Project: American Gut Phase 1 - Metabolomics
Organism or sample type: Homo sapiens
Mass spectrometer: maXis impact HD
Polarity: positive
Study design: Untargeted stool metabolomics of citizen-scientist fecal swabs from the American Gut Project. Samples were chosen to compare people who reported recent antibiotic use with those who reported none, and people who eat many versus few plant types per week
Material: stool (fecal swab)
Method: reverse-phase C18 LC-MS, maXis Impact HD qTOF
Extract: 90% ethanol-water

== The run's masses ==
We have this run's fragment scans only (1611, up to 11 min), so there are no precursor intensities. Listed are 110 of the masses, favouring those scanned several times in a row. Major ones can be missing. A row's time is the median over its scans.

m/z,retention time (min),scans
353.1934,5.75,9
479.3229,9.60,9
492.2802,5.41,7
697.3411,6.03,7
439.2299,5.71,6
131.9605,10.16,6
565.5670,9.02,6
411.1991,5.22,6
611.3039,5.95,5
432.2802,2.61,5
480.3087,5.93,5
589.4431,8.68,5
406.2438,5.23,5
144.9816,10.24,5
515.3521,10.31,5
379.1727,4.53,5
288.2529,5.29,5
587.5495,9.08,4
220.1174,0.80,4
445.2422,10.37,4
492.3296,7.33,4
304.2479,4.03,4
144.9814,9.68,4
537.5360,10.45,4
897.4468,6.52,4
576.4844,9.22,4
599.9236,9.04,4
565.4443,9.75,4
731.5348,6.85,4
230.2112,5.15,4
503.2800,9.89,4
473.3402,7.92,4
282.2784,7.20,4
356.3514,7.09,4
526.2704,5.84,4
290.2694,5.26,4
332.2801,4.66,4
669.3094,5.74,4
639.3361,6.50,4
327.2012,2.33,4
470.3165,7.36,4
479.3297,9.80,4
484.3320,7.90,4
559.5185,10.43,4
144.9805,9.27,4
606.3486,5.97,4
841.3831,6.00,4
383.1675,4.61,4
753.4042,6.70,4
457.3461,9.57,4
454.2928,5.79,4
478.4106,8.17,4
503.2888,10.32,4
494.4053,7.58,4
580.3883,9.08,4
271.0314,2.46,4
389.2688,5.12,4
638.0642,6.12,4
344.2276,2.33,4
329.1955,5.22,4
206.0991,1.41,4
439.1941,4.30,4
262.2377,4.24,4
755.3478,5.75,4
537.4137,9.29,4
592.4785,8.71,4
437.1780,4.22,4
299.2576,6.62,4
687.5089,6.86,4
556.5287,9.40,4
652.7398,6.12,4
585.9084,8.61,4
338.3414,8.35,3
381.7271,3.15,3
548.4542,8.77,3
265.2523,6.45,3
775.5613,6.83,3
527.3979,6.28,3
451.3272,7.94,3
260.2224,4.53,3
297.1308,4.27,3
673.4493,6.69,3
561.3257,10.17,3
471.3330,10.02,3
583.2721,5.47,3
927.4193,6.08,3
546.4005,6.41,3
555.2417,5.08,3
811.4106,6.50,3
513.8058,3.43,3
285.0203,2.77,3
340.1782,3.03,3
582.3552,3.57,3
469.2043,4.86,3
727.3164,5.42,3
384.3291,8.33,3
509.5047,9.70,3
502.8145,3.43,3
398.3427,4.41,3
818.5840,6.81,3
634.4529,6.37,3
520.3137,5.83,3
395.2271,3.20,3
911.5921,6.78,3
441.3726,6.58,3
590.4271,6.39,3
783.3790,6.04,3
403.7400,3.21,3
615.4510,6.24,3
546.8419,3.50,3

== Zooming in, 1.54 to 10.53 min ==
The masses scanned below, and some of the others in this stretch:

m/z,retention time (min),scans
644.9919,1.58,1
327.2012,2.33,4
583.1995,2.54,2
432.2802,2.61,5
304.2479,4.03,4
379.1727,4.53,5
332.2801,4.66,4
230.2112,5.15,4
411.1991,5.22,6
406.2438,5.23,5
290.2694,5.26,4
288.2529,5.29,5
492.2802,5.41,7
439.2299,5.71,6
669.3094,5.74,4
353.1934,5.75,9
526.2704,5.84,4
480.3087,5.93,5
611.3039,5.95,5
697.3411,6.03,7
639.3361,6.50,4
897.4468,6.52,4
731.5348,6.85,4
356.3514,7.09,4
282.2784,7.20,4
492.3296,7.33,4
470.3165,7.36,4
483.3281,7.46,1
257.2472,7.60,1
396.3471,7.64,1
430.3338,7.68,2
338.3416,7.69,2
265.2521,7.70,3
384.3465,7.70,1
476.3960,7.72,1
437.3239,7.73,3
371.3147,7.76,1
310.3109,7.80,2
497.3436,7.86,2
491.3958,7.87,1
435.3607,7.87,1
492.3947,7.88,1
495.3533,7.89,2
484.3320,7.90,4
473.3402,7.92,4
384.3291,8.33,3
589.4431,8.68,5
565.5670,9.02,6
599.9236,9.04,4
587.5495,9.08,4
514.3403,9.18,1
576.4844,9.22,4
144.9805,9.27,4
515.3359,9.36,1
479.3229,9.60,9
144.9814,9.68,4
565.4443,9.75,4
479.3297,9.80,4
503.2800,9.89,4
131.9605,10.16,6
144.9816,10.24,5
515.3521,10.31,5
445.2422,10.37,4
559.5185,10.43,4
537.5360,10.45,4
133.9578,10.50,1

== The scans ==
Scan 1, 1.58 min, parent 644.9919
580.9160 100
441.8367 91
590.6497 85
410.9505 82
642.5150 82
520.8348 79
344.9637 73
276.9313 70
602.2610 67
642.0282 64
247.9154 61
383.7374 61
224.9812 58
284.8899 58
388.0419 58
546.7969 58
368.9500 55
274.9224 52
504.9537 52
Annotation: Reads as inorganic or metal-containing ion. Estimated probability 0.65.

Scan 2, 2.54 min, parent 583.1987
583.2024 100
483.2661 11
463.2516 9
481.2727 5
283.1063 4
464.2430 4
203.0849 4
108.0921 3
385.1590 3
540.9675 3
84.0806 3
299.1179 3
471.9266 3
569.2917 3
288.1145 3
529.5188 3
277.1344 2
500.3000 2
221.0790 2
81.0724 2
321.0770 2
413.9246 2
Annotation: Small ions: 84.0806 C5H10N+.

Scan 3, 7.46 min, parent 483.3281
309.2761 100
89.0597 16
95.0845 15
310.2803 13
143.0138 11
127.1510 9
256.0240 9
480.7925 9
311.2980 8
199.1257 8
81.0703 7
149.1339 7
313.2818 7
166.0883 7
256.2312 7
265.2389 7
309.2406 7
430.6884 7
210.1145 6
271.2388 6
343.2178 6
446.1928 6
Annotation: Small ions: 95.0845 C7H11+, 89.0597 C4H9O2+, 81.0703 C6H9+.

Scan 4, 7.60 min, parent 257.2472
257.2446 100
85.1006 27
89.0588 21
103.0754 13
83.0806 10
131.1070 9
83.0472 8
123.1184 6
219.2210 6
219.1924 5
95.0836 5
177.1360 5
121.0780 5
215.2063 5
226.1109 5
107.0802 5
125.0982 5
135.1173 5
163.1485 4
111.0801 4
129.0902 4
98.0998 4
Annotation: Tentative formulas, best first: C16H33O2+, score 0.51. The first would be C16H32O2 as [M+H]+. Under C16H33O2+: peaks explained: 135.1173 C10H15+, 131.1070 C7H15O2+, 129.0902 C7H13O2+, 111.0801 C7H11O+, 103.0754 C5H11O2+, 85.1006 C6H13+.

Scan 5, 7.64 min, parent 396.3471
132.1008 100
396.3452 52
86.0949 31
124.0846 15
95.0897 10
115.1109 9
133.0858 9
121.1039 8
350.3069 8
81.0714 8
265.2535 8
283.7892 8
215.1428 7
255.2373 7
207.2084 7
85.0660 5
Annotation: A weak lead: FA 18:1 amide of leucine, C24H45NO3, [M+H]+. This scan alone may not settle the call. Estimated probability 0.54.
Fragment ions:
- 115.1109: C7H15O+
- 132.1008: C6H14NO2+
- 215.1428: C15H19O+
- 265.2535: C18H33O+ loss of C6H13NO2
- 396.3452: precursor

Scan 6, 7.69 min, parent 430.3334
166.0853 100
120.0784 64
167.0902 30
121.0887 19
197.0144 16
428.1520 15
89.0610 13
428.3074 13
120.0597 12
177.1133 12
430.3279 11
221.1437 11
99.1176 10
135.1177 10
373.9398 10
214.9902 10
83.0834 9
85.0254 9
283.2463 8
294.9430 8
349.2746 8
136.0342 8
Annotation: Tentative composition C27H44NO3+. Estimated probability 0.86.
Fragment ions:
- 99.1176: C7H15+
- 121.0887: C8H11N+•
- 166.0853: C9H12NO2+
- 349.2746: C22H37O3+ loss of C5H7N
- 430.3279: precursor

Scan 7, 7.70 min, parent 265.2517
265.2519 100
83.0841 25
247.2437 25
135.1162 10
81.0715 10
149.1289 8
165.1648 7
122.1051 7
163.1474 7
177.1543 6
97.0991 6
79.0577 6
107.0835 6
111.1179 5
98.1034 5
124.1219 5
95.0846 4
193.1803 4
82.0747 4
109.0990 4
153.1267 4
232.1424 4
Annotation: Ion formula C18H33O+; adduct and structure open.

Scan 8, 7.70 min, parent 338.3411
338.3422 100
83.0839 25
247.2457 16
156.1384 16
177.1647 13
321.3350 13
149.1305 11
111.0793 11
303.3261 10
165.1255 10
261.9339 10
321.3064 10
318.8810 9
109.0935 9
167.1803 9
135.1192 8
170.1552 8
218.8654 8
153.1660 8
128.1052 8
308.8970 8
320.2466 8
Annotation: Tentative composition C22H44NO+.

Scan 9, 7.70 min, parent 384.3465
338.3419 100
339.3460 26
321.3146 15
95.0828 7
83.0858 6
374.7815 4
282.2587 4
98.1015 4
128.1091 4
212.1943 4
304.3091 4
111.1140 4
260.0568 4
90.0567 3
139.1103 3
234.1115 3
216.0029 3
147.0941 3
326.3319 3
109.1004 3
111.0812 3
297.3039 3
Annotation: Likely formula C23H45NO3 ([M+H]+, ion C23H46NO3+). Estimated probability 0.80.
Fragment ions:
- 83.0858: C6H11+
- 321.3146: C22H41O+ loss of CH5NO2
- 338.3419: C22H44NO+ loss of CH2O2

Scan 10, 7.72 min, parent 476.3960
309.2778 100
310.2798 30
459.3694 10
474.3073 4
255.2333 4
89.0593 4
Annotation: Ion formula C26H54NO6+; adduct and structure open. Some main peaks are unassigned, so the spectrum may be mixed.

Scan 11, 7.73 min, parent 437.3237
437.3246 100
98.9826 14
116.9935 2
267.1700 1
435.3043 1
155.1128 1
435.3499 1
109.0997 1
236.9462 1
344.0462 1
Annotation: Tentative composition C24H46NaO5+. This ion alone may not settle the call.

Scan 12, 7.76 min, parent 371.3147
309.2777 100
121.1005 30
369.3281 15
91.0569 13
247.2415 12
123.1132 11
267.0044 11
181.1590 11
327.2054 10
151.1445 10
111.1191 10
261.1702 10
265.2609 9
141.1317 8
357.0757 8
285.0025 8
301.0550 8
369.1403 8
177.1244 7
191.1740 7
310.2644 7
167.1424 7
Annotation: Tentative composition C22H43O4+. Estimated probability 0.84.
Fragment ions:
- 121.1005: C9H13+
- 167.1424: C11H19O+
- 181.1590: C12H21O+ loss of C10H22O3
- 309.2777: C20H37O2+ loss of C2H6O2

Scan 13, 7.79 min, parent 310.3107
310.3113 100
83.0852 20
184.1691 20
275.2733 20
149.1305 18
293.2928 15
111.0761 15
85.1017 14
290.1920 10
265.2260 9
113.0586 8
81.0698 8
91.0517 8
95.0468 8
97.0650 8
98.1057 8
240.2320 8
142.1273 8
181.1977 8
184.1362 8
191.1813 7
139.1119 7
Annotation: Likely formula C20H39NO ([M+H]+, ion C20H40NO+).

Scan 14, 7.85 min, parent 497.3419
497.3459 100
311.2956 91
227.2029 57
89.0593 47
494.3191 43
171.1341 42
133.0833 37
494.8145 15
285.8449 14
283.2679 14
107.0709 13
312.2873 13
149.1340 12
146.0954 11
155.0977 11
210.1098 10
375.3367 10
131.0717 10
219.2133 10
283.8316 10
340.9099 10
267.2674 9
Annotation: Tentative composition C26H50NaO7+. This ion alone may not settle the call.

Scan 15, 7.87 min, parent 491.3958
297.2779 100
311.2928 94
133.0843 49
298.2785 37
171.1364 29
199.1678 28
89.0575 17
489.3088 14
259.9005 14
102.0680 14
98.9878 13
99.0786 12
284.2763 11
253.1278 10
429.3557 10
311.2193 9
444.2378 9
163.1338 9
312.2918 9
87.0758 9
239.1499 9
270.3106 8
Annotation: Likely formula C27H54O7 ([M+H]+, ion C27H55O7+). This scan alone may not settle the call. Estimated probability 0.92.
Possible structures for C27H54O7 [M+H]+ (probability):
- CCCCCCCCCCCCCCCCC(=O)OCCOCCOCCOCCOCCO (in silico), p=15%
- something else, p=85%
Fragment ions:
- 199.1678: C12H23O2+
- 239.1499: C10H23O6+
- 253.1278: C10H21O7+
- 297.2779: C19H37O2+ loss of C8H18O5
- 311.2928: C20H39O2+ loss of C7H16O5
- 429.3557: C25H49O5+ loss of C2H6O2

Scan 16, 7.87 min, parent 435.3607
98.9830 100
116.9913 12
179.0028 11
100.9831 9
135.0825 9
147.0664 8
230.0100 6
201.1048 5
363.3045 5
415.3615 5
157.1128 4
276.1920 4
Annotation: Ion formula C24H52O4P+; adduct and structure open. This scan alone may not settle the call.

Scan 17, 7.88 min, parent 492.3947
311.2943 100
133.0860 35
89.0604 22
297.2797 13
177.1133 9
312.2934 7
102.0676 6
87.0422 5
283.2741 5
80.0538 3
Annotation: Tentative composition C27H55O7+. What was isolated is the M+1 isotope of that ion. Estimated probability 0.51.

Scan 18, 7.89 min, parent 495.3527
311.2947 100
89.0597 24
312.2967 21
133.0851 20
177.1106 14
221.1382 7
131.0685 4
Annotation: Tentative composition C24H52N2O6P+. This scan alone may not settle the call. Estimated probability 0.71.
Fragment ions:
- 311.2947: C20H39O2+ loss of C4H13N2O4P

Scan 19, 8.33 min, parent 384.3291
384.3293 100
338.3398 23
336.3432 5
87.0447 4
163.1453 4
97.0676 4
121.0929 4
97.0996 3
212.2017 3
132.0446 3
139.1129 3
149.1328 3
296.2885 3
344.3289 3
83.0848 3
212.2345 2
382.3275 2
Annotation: Small ions: 149.1328 C11H17+, 87.0447 C4H7O2+, 83.0848 C6H11+.

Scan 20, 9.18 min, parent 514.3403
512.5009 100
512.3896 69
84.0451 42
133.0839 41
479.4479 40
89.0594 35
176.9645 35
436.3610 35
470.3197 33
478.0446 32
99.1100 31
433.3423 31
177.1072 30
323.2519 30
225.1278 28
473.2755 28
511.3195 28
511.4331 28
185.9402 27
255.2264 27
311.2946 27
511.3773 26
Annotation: Small ions: 89.0594 C4H9O2+, 84.0451 C4H6NO+.

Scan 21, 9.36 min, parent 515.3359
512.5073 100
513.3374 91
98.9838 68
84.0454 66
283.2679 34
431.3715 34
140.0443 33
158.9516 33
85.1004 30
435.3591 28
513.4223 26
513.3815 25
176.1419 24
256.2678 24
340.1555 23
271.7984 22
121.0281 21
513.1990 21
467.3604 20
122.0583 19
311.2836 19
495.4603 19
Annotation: Small ions: 140.0443 C5H6N3O2+, 85.1004 C6H13+.

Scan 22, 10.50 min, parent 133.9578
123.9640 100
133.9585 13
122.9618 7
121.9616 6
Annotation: Reads as inorganic or metal-containing ion. Estimated probability 0.80.

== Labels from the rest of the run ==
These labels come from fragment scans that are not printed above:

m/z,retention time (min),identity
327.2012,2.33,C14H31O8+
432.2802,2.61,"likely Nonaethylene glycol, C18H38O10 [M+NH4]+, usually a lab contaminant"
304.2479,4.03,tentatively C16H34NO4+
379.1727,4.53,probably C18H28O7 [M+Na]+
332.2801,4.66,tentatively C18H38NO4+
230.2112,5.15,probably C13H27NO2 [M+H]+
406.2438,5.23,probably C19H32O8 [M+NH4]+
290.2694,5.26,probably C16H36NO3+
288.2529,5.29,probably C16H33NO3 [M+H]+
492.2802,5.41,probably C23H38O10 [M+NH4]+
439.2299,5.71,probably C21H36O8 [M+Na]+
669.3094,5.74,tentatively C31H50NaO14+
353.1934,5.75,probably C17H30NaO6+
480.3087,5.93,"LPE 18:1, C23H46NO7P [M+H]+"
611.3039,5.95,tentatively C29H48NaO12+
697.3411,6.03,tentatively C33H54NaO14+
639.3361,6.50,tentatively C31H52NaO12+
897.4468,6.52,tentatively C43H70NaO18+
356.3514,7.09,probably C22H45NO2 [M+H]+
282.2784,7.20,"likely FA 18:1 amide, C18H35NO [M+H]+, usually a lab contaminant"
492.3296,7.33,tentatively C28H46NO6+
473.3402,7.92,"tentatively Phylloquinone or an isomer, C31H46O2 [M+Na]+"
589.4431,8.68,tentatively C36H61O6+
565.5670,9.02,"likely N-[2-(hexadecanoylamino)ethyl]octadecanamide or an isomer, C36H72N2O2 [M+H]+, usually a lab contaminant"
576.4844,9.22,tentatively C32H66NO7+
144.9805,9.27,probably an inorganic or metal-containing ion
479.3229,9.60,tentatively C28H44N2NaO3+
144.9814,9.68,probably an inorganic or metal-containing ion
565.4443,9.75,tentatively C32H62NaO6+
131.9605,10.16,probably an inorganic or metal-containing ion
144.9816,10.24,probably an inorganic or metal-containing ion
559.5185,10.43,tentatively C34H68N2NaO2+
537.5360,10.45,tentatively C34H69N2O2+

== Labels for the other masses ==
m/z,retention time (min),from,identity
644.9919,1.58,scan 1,probably an inorganic or metal-containing ion
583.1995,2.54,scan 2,unknown
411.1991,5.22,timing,probably [M+Na]+ of the molecule that gives 406.2438 (C19H32O8)
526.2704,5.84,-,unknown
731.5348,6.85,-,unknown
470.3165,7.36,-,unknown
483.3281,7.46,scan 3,unknown
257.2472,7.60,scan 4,unknown
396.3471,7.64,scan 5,"tentatively FA 18:1 amide of leucine, C24H45NO3 [M+H]+"
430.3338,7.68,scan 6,tentatively C27H44NO3+
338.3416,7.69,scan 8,tentatively C22H44NO+
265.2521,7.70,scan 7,probably C18H33O+
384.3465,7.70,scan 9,probably C23H45NO3 [M+H]+
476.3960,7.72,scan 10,probably C26H54NO6+ (the spectrum may be mixed)
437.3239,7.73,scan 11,tentatively C24H46NaO5+
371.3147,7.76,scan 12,tentatively C22H43O4+
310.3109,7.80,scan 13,probably C20H39NO [M+H]+
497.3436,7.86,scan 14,tentatively C26H50NaO7+
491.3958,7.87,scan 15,probably C27H54O7 [M+H]+
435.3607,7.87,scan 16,probably C24H52O4P+
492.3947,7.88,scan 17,perhaps an isotope peak of C27H55O7+
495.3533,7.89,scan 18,tentatively C24H52N2O6P+
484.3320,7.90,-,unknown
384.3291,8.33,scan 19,unknown
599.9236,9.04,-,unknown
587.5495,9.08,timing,"probably [M+Na]+ of the molecule that gives 565.5670 (likely N-[2-(hexadecanoylamino)ethyl]octadecanamide or an isomer), usually a lab contaminant"
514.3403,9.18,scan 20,unknown
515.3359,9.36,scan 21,unknown
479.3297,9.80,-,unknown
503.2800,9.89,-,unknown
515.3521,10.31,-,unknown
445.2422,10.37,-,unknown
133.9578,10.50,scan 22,probably an inorganic or metal-containing ion

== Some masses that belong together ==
- At 5.23 min, 2 masses probably come from one molecule, C19H32O8: 406.2438 [M+NH4]+ and 411.1991 [M+Na]+.
- At 9.02 min, 2 masses probably come from one molecule, likely N-[2-(hexadecanoylamino)ethyl]octadecanamide or an isomer (C36H72N2O2), usually a lab contaminant: 565.5670 [M+H]+ and 587.5495 [M+Na]+.